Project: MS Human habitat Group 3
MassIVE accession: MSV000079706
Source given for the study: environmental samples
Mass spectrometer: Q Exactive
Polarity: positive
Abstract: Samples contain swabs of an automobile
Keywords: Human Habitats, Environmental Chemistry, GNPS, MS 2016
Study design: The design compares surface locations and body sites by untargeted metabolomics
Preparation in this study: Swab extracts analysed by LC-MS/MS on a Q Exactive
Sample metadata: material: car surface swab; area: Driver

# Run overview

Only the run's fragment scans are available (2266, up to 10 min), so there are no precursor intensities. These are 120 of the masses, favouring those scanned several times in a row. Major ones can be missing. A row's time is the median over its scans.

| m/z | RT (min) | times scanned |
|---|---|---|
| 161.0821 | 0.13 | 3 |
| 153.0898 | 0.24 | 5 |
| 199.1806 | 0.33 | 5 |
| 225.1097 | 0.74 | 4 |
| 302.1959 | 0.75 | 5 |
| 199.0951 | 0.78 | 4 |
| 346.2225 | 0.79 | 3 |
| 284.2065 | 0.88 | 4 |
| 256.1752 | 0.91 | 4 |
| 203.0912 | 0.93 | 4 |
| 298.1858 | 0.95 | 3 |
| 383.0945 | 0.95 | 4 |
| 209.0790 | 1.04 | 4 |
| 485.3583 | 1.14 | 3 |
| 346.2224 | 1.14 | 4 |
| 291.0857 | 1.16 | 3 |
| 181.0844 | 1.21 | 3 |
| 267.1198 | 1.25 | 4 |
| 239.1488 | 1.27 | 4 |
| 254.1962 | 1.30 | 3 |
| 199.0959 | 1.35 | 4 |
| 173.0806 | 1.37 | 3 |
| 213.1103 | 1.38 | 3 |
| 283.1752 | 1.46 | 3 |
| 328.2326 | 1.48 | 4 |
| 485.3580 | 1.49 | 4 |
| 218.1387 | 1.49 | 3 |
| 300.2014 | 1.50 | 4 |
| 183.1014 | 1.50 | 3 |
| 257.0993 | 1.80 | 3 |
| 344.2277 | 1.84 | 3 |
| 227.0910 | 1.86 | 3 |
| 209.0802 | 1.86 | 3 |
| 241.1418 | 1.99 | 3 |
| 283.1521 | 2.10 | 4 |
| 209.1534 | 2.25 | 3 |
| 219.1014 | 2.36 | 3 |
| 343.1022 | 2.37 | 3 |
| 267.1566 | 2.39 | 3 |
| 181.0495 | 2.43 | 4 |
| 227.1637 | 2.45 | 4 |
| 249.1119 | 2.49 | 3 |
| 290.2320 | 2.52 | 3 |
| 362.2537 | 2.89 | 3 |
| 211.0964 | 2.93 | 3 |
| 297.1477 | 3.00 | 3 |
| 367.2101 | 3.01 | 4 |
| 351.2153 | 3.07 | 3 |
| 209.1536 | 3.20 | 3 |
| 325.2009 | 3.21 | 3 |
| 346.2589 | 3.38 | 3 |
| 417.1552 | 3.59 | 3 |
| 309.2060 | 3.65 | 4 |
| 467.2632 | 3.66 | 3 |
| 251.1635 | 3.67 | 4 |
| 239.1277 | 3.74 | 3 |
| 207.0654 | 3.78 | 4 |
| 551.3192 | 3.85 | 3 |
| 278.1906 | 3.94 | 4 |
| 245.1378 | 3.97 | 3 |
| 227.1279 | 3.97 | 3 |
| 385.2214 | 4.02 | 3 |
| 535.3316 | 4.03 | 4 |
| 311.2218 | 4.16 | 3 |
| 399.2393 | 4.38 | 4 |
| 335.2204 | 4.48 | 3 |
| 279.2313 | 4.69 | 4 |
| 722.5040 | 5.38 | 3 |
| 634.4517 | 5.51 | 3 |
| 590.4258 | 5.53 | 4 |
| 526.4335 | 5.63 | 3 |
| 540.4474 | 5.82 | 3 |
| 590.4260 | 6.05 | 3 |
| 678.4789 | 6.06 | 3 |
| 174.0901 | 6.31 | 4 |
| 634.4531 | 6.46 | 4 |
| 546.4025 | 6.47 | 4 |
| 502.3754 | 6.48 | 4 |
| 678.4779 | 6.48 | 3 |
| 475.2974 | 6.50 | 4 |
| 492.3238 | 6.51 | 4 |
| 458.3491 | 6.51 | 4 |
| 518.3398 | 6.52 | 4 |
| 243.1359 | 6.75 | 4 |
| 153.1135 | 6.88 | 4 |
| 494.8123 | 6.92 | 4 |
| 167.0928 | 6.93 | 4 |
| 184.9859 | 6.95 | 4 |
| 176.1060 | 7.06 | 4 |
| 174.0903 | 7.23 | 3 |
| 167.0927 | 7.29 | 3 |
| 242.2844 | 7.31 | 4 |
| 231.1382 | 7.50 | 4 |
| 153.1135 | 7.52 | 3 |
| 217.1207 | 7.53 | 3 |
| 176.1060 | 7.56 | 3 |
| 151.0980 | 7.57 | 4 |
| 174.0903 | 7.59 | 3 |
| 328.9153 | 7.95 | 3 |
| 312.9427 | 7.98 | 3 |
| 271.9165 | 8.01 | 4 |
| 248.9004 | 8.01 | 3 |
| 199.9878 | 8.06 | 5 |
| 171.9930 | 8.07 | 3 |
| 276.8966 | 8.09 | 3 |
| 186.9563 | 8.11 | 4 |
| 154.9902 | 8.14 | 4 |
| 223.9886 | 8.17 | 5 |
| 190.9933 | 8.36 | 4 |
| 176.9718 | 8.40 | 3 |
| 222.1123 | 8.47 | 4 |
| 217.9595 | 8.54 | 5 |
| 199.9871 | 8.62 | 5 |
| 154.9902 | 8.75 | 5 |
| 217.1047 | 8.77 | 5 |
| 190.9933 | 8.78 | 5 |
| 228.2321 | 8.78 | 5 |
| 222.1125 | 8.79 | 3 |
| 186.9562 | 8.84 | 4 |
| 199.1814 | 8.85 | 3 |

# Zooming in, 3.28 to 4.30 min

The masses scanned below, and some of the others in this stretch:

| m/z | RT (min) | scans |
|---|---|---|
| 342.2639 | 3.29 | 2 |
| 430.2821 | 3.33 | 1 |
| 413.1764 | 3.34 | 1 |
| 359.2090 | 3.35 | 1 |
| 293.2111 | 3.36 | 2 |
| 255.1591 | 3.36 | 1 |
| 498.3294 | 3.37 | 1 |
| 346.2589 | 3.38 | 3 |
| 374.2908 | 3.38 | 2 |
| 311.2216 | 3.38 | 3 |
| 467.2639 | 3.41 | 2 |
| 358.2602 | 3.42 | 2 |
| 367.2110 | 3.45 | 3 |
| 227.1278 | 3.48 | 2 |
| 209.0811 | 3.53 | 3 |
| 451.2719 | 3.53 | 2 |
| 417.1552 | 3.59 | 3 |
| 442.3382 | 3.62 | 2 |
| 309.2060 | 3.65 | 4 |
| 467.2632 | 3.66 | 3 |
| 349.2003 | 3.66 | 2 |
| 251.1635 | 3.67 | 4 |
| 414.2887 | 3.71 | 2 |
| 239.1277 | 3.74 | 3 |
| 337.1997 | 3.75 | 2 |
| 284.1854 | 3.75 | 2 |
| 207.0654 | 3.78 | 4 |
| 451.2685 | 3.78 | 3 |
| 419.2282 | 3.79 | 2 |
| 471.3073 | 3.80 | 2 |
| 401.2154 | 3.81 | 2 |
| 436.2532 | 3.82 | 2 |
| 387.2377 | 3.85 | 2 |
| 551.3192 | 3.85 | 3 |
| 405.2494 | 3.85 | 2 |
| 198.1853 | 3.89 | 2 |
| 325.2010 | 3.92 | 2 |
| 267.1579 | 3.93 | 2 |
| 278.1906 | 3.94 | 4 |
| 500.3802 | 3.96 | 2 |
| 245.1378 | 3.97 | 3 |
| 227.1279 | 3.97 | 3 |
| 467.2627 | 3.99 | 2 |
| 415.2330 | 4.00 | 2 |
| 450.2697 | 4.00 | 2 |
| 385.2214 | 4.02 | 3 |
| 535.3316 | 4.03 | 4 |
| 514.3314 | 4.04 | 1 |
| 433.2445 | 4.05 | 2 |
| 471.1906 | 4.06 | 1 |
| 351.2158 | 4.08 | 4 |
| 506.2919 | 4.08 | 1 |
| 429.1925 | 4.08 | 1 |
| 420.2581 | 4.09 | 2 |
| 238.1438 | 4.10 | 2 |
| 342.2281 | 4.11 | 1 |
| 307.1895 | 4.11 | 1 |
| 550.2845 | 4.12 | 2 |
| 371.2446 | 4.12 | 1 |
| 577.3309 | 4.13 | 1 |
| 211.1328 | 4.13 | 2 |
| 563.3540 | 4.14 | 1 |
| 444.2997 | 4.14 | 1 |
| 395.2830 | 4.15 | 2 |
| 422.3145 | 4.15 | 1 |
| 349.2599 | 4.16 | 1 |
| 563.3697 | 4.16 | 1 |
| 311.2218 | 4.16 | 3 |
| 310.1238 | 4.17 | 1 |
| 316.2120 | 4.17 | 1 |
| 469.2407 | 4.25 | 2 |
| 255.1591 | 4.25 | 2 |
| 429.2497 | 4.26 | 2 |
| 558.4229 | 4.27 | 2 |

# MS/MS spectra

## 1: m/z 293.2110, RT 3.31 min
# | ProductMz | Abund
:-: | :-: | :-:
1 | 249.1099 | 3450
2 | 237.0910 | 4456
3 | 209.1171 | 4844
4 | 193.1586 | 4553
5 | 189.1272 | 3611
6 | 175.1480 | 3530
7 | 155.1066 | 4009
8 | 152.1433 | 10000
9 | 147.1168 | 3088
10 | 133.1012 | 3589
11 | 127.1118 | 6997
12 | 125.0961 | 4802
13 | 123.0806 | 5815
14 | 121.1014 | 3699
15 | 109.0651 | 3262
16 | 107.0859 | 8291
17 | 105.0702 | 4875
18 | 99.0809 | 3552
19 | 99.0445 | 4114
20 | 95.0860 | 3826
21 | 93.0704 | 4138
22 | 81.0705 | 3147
The ion is C18H29O3+. (p = 1.00).
Annotated peaks:
  81.0705: C6H9+
  93.0704: C7H9+
  95.0860: C7H11+
  99.0445: C5H7O2+
  99.0809: C6H11O+
  105.0702: C8H9+
  107.0859: C8H11+
  109.0651: C7H9O+
  121.1014: C9H13+
  127.1118: C8H15O+
  147.1168: C11H15+
  155.1066: C9H15O2+
  175.1480: C13H19+
  189.1272: C13H17O+
  193.1586: C13H21O+
  209.1171: C12H17O3+

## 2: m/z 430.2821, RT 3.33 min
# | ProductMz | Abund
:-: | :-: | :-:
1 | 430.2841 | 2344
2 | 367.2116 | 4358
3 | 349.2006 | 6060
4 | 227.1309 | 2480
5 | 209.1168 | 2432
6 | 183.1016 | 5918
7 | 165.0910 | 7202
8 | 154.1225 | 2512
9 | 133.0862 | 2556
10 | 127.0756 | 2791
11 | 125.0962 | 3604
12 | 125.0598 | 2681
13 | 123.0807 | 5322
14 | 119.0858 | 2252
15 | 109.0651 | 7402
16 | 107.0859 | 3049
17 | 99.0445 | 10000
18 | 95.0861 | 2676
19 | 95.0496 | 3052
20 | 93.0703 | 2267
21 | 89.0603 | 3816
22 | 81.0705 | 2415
Low-mass fragments fit 127.0756 C7H11O2+, 125.0598 C7H9O2+, 119.0858 C9H11+, 109.0651 C7H9O+, 107.0859 C8H11+, 99.0445 C5H7O2+, 95.0861 C7H11+, 95.0496 C6H7O+, 93.0703 C7H9+, 89.0603 C4H9O2+, 81.0705 C6H9+. Possible markers: 89.0603 (polyethylene glycol unit).

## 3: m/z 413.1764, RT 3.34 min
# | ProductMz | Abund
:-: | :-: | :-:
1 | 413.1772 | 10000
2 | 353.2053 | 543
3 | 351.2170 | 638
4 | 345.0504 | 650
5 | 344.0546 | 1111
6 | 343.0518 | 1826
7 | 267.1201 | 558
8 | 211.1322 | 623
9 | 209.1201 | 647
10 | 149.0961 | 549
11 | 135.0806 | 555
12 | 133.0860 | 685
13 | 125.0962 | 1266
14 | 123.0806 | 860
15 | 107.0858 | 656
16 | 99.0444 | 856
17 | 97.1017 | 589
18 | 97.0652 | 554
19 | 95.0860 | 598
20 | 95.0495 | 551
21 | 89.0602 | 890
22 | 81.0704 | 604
Losses from the precursor: C6H10O4 to 267.1201. Low-mass fragments fit 149.0961 C10H13O+, 107.0858 C8H11+, 99.0444 C5H7O2+, 97.1017 C7H13+, 97.0652 C6H9O+, 95.0860 C7H11+, 95.0495 C6H7O+, 89.0602 C4H9O2+, 81.0704 C6H9+. Possible markers: 89.0602 (polyethylene glycol unit).

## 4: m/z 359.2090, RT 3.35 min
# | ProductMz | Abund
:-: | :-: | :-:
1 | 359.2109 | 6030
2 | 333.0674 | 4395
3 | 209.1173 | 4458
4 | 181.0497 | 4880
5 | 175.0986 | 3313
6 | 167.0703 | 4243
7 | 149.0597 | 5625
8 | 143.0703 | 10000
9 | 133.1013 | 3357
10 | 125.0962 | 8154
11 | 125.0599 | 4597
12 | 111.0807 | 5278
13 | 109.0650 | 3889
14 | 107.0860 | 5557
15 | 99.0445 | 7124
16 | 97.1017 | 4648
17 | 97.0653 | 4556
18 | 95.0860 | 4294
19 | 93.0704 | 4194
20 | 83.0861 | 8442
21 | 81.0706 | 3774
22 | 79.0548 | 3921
Low-mass fragments fit 143.0703 C7H11O3+, 125.0599 C7H9O2+, 111.0807 C7H11O+, 109.0650 C7H9O+, 107.0860 C8H11+, 99.0445 C5H7O2+, 97.1017 C7H13+, 97.0653 C6H9O+, 95.0860 C7H11+, 93.0704 C7H9+, 83.0861 C6H11+, 81.0706 C6H9+, 79.0548 C6H7+.

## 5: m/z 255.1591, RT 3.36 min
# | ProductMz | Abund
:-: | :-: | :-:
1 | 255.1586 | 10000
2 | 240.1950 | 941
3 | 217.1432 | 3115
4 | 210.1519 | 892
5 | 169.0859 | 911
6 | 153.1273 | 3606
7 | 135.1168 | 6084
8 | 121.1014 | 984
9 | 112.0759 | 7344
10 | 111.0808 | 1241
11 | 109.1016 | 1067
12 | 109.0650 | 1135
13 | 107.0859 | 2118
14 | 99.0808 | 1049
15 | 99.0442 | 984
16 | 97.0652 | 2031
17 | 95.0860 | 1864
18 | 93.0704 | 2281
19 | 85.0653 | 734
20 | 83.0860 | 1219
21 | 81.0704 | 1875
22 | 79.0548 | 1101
The ion is C14H23O4+. (p = 0.97).
Annotated peaks:
  79.0548: C6H7+
  81.0704: C6H9+
  83.0860: C6H11+
  85.0653: C5H9O+
  93.0704: C7H9+
  95.0860: C7H11+
  97.0652: C6H9O+
  99.0442: C5H7O2+
  99.0808: C6H11O+
  107.0859: C8H11+
  109.0650: C7H9O+
  109.1016: C8H13+
  111.0808: C7H11O+
  121.1014: C9H13+
  135.1168: C10H15+
  153.1273: C10H17O+
  169.0859: C9H13O3+
  217.1432: C11H21O4+
  255.1586: C14H23O4+ precursor

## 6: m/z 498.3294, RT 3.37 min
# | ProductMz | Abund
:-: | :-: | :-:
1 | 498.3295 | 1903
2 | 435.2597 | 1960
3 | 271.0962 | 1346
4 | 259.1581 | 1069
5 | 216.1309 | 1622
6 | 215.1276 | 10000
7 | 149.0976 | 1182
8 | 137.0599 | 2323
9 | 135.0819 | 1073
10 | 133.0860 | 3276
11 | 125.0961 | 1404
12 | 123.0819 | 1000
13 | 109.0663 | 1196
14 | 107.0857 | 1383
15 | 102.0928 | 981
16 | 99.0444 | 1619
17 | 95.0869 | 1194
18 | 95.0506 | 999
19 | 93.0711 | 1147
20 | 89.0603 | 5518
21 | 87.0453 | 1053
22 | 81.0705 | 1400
Best ion formula, uncertain: C23H48NO10+. (p = 0.58).
Annotated peaks:
  81.0705: C6H9+
  89.0603: C4H9O2+
  99.0444: C5H7O2+
  107.0857: C8H11+
  137.0599: C8H9O2+
  215.1276: C11H19O4+
  259.1581: C16H21NO2+•
  435.2597: C21H39O9+
  498.3295: C23H48NO10+ precursor

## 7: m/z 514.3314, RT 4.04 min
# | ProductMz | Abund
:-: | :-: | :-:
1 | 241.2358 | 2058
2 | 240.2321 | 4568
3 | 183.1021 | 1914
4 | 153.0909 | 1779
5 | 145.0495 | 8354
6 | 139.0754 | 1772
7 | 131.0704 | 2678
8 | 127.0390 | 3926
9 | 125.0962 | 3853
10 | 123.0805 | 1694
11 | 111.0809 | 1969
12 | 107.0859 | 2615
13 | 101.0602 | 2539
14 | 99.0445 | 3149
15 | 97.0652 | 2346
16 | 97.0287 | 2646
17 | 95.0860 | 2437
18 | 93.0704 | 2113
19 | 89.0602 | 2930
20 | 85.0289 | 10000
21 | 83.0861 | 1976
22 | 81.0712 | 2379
Low-mass fragments fit 131.0704 C6H11O3+, 127.0390 C6H7O3+, 111.0809 C7H11O+, 107.0859 C8H11+, 101.0602 C5H9O2+, 99.0445 C5H7O2+, 97.0652 C6H9O+, 97.0287 C5H5O2+, 95.0860 C7H11+, 93.0704 C7H9+, 89.0602 C4H9O2+, 85.0289 C4H5O2+, 83.0861 C6H11+. Possible markers: 89.0602 (polyethylene glycol unit). Formula candidates: C27H49NO6P+ 0.18.

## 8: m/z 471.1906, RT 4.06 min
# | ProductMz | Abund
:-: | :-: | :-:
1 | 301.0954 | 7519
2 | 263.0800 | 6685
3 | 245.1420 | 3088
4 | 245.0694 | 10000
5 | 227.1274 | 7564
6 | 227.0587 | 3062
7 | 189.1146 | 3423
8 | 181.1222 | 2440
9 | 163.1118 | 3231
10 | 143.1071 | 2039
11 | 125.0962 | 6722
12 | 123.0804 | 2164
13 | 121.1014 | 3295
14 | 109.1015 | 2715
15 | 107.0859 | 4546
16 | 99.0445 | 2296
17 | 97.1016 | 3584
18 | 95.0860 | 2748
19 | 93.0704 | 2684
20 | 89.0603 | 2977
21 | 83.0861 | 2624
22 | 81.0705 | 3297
Low-mass fragments fit 163.1118 C11H15O+, 143.1071 C8H15O2+, 121.1014 C9H13+, 109.1015 C8H13+, 107.0859 C8H11+, 99.0445 C5H7O2+, 97.1016 C7H13+, 95.0860 C7H11+, 93.0704 C7H9+, 89.0603 C4H9O2+, 83.0861 C6H11+, 81.0705 C6H9+. Possible markers: 89.0603 (polyethylene glycol unit).

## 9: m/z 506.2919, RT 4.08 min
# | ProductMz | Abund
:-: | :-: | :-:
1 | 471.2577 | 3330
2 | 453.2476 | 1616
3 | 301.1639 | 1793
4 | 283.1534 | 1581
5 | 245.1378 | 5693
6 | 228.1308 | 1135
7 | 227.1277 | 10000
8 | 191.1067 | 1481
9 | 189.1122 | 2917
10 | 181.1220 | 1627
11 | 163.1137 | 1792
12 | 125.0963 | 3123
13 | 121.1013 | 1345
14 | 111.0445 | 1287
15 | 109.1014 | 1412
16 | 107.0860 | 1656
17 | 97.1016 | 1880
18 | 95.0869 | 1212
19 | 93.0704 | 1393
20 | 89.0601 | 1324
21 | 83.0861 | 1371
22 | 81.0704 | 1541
Low-mass fragments fit 121.1013 C9H13+, 111.0445 C6H7O2+, 109.1014 C8H13+, 107.0860 C8H11+, 97.1016 C7H13+, 93.0704 C7H9+, 89.0601 C4H9O2+, 83.0861 C6H11+, 81.0704 C6H9+. Formula candidates: C28H44NO5S+ 0.47.

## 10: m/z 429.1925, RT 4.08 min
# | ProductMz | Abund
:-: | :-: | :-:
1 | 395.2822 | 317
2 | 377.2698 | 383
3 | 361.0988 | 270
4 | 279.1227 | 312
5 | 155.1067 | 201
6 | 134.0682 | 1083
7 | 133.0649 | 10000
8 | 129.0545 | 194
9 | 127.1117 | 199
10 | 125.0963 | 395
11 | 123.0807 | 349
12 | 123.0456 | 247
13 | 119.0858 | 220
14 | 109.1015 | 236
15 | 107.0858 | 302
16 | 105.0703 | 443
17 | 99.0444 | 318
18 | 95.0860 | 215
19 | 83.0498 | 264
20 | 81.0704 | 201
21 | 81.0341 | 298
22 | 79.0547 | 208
Best ion formula, uncertain: C24H29O7+. (p = 0.88).
Annotated peaks:
  105.0703: C8H9+
  133.0649: C9H9O+

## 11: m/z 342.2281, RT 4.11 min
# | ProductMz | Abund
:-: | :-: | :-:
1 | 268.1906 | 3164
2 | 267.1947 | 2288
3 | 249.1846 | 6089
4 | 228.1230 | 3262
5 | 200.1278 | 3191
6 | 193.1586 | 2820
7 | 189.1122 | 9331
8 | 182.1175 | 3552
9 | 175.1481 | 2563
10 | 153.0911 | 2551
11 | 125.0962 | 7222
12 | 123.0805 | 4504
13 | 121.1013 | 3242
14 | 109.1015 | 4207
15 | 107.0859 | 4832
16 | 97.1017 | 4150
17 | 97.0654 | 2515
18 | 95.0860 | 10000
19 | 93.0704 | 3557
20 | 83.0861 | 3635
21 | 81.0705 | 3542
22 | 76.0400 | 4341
Tentatively the lipid FA 16:2;O2 amide of glycine (C18H31NO5, [M+H]+). (p = 0.53).
Annotated peaks:
  76.0400: C2H6NO2+
  81.0705: C6H9+
  83.0861: C6H11+
  93.0704: C7H9+
  95.0860: C7H11+
  97.0654: C6H9O+
  97.1017: C7H13+
  107.0859: C8H11+
  109.1015: C8H13+
  121.1013: C9H13+
  153.0911: C9H13O2+
  175.1481: C13H19+
  182.1175: C10H16NO2+
  189.1122: C9H17O4+
  193.1586: C13H21O+
  200.1278: C10H18NO3+
  228.1230: C11H18NO4+
  249.1846: C16H25O2+
  267.1947: C16H27O3+
  268.1906: C15H26NO3+

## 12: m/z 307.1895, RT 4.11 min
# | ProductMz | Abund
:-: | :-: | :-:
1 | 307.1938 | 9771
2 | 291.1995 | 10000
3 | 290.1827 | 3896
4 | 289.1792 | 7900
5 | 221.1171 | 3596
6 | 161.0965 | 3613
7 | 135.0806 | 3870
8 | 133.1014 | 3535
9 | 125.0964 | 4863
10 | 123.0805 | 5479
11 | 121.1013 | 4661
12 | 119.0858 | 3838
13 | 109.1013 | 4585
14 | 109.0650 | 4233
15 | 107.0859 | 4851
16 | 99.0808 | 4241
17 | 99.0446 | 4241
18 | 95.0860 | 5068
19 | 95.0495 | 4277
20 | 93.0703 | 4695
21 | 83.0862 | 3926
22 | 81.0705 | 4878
Losses from the precursor: H2O to 289.1792. Low-mass fragments fit 121.1013 C9H13+, 119.0858 C9H11+, 109.1013 C8H13+, 109.0650 C7H9O+, 107.0859 C8H11+, 99.0808 C6H11O+, 99.0446 C5H7O2+, 95.0860 C7H11+, 95.0495 C6H7O+, 93.0703 C7H9+, 83.0862 C6H11+, 81.0705 C6H9+.

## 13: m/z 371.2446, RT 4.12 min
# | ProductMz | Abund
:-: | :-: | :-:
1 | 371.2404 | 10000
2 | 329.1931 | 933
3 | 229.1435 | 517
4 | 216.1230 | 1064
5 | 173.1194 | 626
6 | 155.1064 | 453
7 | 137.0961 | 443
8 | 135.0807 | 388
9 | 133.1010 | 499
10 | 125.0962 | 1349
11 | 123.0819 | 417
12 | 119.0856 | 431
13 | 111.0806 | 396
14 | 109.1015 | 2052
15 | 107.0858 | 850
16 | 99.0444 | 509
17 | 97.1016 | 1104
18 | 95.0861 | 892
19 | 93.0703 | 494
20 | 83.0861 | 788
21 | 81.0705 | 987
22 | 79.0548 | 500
Low-mass fragments fit 137.0961 C9H13O+, 119.0856 C9H11+, 111.0806 C7H11O+, 109.1015 C8H13+, 107.0858 C8H11+, 99.0444 C5H7O2+, 97.1016 C7H13+, 95.0861 C7H11+, 93.0703 C7H9+, 83.0861 C6H11+, 81.0705 C6H9+, 79.0548 C6H7+. Formula candidates: C21H31N4O2+ 0.11.

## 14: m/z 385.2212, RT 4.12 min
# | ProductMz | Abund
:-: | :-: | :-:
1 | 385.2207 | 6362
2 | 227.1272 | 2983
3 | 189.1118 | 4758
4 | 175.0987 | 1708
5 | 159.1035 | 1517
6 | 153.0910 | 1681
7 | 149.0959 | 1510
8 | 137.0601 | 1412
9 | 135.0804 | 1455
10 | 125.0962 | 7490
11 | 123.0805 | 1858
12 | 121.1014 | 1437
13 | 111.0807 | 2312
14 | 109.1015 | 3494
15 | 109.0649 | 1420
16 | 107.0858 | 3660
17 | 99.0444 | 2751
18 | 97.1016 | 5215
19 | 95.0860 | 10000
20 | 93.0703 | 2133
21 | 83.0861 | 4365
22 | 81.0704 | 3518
Best ion formula, uncertain: C20H33O7+. This ion alone may not settle the call. (p = 0.85).
Annotated peaks:
  81.0704: C6H9+
  83.0861: C6H11+
  93.0703: C7H9+
  95.0860: C7H11+
  97.1016: C7H13+
  99.0444: C5H7O2+
  107.0858: C8H11+
  109.0649: C7H9O+
  109.1015: C8H13+
  111.0807: C7H11O+
  121.1014: C9H13+
  137.0601: C8H9O2+
  149.0959: C10H13O+
  153.0910: C9H13O2+
  189.1118: C9H17O4+
  227.1272: C12H19O4+
  385.2207: C20H33O7+ precursor

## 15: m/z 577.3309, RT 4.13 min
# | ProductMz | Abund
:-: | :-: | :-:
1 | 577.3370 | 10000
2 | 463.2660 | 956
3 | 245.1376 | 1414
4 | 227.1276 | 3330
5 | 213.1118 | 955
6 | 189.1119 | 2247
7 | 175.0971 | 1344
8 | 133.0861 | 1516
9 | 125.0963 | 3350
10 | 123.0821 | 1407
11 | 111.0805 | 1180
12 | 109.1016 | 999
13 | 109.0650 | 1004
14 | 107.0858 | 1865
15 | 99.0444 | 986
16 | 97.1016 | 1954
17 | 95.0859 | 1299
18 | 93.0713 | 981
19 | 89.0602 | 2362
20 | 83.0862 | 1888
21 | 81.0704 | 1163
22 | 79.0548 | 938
Low-mass fragments fit 111.0805 C7H11O+, 109.1016 C8H13+, 109.0650 C7H9O+, 107.0858 C8H11+, 99.0444 C5H7O2+, 97.1016 C7H13+, 95.0859 C7H11+, 89.0602 C4H9O2+, 83.0862 C6H11+, 81.0704 C6H9+, 79.0548 C6H7+. Possible markers: 89.0602 (polyethylene glycol unit).

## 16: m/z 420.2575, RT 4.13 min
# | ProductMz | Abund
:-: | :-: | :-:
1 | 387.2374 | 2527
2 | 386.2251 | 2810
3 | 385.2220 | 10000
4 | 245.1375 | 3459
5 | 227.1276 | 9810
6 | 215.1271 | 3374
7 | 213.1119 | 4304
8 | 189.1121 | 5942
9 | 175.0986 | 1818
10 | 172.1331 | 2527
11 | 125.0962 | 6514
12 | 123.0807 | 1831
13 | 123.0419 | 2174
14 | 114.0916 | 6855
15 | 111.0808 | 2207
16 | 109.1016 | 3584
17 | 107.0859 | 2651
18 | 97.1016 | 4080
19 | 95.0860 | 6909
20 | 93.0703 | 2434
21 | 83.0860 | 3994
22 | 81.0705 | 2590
Best ion formula, uncertain: C20H38NO8+. This scan alone may not settle the call. (p = 0.69).
Annotated peaks:
  81.0705: C6H9+
  83.0860: C6H11+
  93.0703: C7H9+
  95.0860: C7H11+
  97.1016: C7H13+
  107.0859: C8H11+
  109.1016: C8H13+
  111.0808: C7H11O+
  172.1331: C9H18NO2+
  175.0986: C11H13NO+•
  189.1121: C9H17O4+
  213.1119: C11H17O4+
  215.1271: C11H19O4+
  227.1276: C12H19O4+
  385.2220: C20H33O7+

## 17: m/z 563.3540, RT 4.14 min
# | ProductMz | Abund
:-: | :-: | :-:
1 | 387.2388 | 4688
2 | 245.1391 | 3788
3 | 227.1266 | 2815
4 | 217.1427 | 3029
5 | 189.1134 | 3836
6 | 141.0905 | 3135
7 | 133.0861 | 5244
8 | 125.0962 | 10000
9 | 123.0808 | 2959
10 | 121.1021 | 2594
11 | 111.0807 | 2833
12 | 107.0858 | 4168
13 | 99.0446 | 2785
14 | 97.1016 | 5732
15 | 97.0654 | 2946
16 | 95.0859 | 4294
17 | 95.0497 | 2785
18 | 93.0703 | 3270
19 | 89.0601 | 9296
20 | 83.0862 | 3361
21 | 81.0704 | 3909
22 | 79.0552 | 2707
Best ion formula, uncertain: C30H52NaO8+. This ion alone may not settle the call. (p = 0.53).
Annotated peaks:
  79.0552: C6H7+
  81.0704: C6H9+
  83.0862: C6H11+
  93.0703: C7H9+
  95.0497: C6H7O+
  95.0859: C7H11+
  97.0654: C6H9O+
  97.1016: C7H13+
  99.0446: C5H7O2+
  107.0858: C8H11+
  111.0807: C7H11O+
  121.1021: C9H13+
  141.0905: C8H13O2+
  227.1266: C10H20NaO4+
  245.1391: C12H21O5+
  387.2388: C20H35O7+

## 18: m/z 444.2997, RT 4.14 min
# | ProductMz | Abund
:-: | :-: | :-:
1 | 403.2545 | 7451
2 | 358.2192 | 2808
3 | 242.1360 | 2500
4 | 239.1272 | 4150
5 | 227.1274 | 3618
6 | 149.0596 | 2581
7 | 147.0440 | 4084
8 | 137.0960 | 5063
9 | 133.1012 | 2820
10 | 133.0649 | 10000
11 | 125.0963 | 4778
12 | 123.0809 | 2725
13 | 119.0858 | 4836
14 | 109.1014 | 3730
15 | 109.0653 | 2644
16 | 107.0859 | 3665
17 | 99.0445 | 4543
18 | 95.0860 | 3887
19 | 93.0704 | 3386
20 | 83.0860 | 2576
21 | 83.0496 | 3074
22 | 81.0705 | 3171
Low-mass fragments fit 119.0858 C9H11+, 109.1014 C8H13+, 109.0653 C7H9O+, 107.0859 C8H11+, 99.0445 C5H7O2+, 95.0860 C7H11+, 93.0704 C7H9+, 83.0860 C6H11+, 83.0496 C5H7O+, 81.0705 C6H9+.

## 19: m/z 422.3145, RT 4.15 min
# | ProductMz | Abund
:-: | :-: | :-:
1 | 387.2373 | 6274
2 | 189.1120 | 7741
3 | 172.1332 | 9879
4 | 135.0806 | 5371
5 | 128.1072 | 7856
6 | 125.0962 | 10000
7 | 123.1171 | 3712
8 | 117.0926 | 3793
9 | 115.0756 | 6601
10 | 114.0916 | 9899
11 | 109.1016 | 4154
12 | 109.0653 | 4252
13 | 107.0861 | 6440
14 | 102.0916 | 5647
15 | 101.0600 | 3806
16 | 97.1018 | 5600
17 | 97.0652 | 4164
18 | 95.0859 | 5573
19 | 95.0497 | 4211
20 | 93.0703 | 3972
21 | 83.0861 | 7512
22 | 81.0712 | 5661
Low-mass fragments fit 128.1072 C7H14NO+, 123.1171 C9H15+, 115.0756 C6H11O2+, 114.0916 C6H12NO+, 109.1016 C8H13+, 109.0653 C7H9O+, 107.0861 C8H11+, 102.0916 C5H12NO+, 101.0600 C5H9O2+, 97.1018 C7H13+, 97.0652 C6H9O+, 95.0859 C7H11+, 95.0497 C6H7O+, 93.0703 C7H9+, 83.0861 C6H11+.

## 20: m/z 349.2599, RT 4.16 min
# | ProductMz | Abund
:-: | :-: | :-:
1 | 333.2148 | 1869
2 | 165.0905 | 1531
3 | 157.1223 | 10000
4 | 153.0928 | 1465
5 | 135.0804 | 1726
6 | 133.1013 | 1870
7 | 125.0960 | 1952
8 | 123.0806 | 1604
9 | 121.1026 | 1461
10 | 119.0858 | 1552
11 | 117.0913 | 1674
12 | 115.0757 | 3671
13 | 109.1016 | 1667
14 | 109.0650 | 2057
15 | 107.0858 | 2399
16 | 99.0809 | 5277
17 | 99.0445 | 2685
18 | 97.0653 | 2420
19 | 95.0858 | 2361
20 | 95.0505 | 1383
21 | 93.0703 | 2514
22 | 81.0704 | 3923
Best ion formula, uncertain: C18H37O6+. This ion alone may not settle the call. (p = 0.61).
Annotated peaks:
  81.0704: C6H9+
  93.0703: C7H9+
  95.0858: C7H11+
  97.0653: C6H9O+
  99.0445: C5H7O2+
  99.0809: C6H11O+
  107.0858: C8H11+
  109.0650: C7H9O+
  109.1016: C8H13+
  115.0757: C6H11O2+
  117.0913: C6H13O2+
  119.0858: C9H11+
  157.1223: C9H17O2+
  165.0905: C10H13O2+

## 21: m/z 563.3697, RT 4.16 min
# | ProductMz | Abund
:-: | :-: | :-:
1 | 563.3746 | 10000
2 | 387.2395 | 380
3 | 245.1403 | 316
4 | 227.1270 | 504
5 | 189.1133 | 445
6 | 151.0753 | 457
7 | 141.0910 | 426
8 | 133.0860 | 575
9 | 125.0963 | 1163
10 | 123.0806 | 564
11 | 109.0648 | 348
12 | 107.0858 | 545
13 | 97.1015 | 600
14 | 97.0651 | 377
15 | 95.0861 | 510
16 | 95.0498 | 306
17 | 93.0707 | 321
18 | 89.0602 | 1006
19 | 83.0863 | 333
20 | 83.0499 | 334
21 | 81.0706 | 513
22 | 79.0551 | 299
Low-mass fragments fit 141.0910 C8H13O2+, 109.0648 C7H9O+, 107.0858 C8H11+, 97.1015 C7H13+, 97.0651 C6H9O+, 95.0861 C7H11+, 95.0498 C6H7O+, 93.0707 C7H9+, 89.0602 C4H9O2+, 83.0863 C6H11+, 83.0499 C5H7O+, 81.0706 C6H9+. Possible markers: 89.0602 (polyethylene glycol unit).

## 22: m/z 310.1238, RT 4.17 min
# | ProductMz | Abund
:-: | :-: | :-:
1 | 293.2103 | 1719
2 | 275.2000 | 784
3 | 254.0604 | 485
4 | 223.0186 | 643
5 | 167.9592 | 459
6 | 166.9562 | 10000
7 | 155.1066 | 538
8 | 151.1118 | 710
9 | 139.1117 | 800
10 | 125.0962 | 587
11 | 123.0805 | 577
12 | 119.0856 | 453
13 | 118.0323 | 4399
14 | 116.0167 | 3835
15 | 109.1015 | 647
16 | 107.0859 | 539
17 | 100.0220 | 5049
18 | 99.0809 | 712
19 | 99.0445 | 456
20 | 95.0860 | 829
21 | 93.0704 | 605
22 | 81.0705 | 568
Low-mass fragments fit 151.1118 C10H15O+, 139.1117 C9H15O+, 109.1015 C8H13+, 107.0859 C8H11+, 99.0809 C6H11O+, 95.0860 C7H11+, 93.0704 C7H9+, 81.0705 C6H9+.

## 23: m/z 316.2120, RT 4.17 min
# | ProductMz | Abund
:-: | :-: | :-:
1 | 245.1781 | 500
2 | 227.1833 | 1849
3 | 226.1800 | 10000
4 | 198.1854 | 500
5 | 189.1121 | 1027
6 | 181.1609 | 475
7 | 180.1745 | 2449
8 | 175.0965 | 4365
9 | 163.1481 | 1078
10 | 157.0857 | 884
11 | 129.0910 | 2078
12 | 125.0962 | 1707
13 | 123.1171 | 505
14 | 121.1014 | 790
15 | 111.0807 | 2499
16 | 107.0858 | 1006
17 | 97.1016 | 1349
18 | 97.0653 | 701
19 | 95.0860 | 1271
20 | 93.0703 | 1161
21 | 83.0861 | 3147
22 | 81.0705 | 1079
C16H30NO5+; most likely C16H29NO5 as [M+H]+. No structure assigned. (p = 0.90).
Chance of each structure for C16H29NO5 [M+H]+:
  CC(NC(=O)CCCCCCCCCCCC(=O)O)C(=O)O (in silico): 0.19
  none of these: 0.81
Annotated peaks:
  81.0705: C6H9+
  83.0861: C6H11+
  93.0703: C7H9+
  95.0860: C7H11+
  97.0653: C6H9O+
  97.1016: C7H13+
  107.0858: C8H11+
  111.0807: C7H11O+
  121.1014: C9H13+
  123.1171: C9H15+
  129.0910: C7H13O2+
  157.0857: C8H13O3+
  163.1481: C12H19+
  175.0965: C8H15O4+
  180.1745: C12H22N+
  189.1121: C9H17O4+
  198.1854: C12H24NO+
  226.1800: C13H24NO2+

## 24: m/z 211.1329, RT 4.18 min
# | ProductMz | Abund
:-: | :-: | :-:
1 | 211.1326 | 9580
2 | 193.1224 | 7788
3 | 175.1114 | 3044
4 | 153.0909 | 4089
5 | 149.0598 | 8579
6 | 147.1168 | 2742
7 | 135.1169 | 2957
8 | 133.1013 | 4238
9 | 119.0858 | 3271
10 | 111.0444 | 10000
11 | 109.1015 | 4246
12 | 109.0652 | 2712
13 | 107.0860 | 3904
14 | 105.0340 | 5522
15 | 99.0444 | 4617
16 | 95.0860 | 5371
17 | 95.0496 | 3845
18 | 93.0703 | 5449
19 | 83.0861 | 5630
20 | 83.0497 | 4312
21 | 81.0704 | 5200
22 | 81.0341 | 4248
The ion is C12H19O3+. (p = 1.00).
Annotated peaks:
  81.0341: C5H5O+
  81.0704: C6H9+
  83.0497: C5H7O+
  83.0861: C6H11+
  93.0703: C7H9+
  95.0496: C6H7O+
  95.0860: C7H11+
  99.0444: C5H7O2+
  105.0340: C7H5O+
  107.0860: C8H11+
  109.0652: C7H9O+
  109.1015: C8H13+
  111.0444: C6H7O2+
  119.0858: C9H11+
  135.1169: C10H15+
  147.1168: C11H15+
  149.0598: C9H9O2+
  153.0909: C9H13O2+
  175.1114: C12H15O+
  193.1224: C12H17O2+
  211.1326: C12H19O3+ precursor

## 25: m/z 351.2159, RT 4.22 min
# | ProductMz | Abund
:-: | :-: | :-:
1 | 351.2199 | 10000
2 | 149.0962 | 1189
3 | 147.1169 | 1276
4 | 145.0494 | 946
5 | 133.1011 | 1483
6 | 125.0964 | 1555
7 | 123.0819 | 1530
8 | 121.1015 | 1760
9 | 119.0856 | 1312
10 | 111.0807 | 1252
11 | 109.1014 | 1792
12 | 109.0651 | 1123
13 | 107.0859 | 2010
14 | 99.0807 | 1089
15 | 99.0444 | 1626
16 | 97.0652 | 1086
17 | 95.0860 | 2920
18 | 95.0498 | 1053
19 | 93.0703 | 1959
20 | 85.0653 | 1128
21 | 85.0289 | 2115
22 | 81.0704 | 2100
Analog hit: FA 18:3;O2 | [M+H-H2O]+ | delta +58.0055 | +C2H2O2. (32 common, 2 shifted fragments) Ion formula C20H31O5+. The formula is firmer than the structure.
Annotated peaks:
  81.0704: C6H9+
  85.0653: C5H9O+
  93.0703: C7H9+
  95.0498: C6H7O+
  95.0860: C7H11+
  97.0652: C6H9O+
  107.0859: C8H11+
  109.0651: C7H9O+
  109.1014: C8H13+
  111.0807: C7H11O+
  119.0856: C9H11+
  121.1015: C9H13+
  147.1169: C11H15+
  149.0962: C10H13O+
  351.2199: C20H31O5+ precursor

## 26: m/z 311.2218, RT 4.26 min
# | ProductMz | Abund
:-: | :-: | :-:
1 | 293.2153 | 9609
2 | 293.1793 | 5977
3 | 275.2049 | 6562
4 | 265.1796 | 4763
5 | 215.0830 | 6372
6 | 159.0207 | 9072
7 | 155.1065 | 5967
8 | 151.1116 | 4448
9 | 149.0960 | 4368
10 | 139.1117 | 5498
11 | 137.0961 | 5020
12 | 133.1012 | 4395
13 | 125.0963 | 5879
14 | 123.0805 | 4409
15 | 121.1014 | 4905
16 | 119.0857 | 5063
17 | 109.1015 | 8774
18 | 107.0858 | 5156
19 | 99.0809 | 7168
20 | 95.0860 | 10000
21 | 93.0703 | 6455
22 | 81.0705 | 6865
The ion is C18H31O4+. (p = 0.98).
Chance of each structure for C18H30O4 [M+H]+:
  Sterebin A, CC(=O)C=CC1C(C)(O)C(O)C(O)C2C(C)(C)CCCC21C: 0.15
  none of these: 0.85
Annotated peaks:
  81.0705: C6H9+
  93.0703: C7H9+
  95.0860: C7H11+
  99.0809: C6H11O+
  107.0858: C8H11+
  109.1015: C8H13+
  119.0857: C9H11+
  121.1014: C9H13+
  137.0961: C9H13O+
  139.1117: C9H15O+
  149.0960: C10H13O+
  151.1116: C10H15O+
  155.1065: C9H15O2+
  265.1796: C16H25O3+

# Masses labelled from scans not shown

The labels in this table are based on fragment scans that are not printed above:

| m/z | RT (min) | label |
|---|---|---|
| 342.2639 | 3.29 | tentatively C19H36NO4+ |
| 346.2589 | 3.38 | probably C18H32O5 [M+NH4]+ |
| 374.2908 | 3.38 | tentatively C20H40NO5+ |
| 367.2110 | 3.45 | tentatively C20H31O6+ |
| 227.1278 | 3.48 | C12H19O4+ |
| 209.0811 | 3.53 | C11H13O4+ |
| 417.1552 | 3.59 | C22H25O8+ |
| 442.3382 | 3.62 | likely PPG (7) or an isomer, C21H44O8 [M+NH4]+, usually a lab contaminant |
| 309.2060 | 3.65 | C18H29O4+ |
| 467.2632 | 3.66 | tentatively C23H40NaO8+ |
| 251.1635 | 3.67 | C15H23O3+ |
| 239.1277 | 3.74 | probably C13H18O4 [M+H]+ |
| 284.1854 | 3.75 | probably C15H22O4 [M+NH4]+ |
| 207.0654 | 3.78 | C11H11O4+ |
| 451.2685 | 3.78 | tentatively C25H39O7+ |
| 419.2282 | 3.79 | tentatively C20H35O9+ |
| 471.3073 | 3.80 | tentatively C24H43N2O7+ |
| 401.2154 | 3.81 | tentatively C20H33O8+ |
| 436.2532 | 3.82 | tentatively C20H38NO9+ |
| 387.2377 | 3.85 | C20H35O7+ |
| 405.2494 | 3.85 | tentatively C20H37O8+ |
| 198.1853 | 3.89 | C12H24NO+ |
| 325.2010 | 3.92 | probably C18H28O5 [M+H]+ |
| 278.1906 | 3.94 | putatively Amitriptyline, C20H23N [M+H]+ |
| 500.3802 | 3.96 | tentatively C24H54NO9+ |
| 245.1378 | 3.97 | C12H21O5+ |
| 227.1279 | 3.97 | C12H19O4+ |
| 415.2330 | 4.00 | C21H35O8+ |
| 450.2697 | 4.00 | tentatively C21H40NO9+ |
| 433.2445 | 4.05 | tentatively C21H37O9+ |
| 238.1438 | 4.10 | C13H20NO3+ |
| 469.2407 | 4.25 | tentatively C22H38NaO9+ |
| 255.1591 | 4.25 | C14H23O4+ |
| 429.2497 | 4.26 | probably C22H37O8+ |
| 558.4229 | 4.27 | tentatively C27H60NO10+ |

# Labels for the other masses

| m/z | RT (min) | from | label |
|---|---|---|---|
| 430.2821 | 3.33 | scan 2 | unknown |
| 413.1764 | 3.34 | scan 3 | unknown |
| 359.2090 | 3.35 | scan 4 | unknown |
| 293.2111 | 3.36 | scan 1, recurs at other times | C18H29O3+ (perhaps background, or a peak's tail) |
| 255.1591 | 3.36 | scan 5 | C14H23O4+ |
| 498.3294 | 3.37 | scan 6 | tentatively C23H48NO10+ |
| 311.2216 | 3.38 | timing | probably [M+H-H2O]+ of the molecule that gives 346.2589 (C18H32O5) |
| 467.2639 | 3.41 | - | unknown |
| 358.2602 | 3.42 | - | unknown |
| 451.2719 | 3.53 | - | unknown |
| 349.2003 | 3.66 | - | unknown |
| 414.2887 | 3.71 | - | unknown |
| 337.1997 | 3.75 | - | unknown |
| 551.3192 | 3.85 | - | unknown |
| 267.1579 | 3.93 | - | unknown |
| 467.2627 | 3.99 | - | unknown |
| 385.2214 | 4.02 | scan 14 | tentatively C20H33O7+ |
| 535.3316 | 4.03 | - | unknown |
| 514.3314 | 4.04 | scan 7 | unknown |
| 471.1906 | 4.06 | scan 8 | unknown |
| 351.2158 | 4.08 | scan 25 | C20H31O5+ |
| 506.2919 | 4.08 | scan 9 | unknown |
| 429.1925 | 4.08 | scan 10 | tentatively C24H29O7+ |
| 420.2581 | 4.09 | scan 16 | tentatively C20H38NO8+ |
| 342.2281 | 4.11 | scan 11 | tentatively FA 16:2;O2 amide of glycine, C18H31NO5 [M+H]+ |
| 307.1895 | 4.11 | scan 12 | unknown |
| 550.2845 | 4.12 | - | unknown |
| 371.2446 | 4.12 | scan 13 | unknown |
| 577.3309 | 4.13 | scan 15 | unknown |
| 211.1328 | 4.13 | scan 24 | C12H19O3+ |
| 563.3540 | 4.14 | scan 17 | tentatively C30H52NaO8+ |
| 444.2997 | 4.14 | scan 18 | unknown |
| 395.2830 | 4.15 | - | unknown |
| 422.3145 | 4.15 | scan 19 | unknown |
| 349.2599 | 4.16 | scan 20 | tentatively C18H37O6+ |
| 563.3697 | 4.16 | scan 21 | unknown |
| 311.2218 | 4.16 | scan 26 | C18H31O4+ |
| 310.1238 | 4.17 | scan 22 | unknown |
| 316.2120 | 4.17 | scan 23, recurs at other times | probably C16H29NO5 [M+H]+ (perhaps background, or a peak's tail) |

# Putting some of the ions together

- At 3.38 min, 2 masses probably come from one molecule, C18H32O5: 346.2589 [M+NH4]+ and 311.2216 [M+H-H2O]+.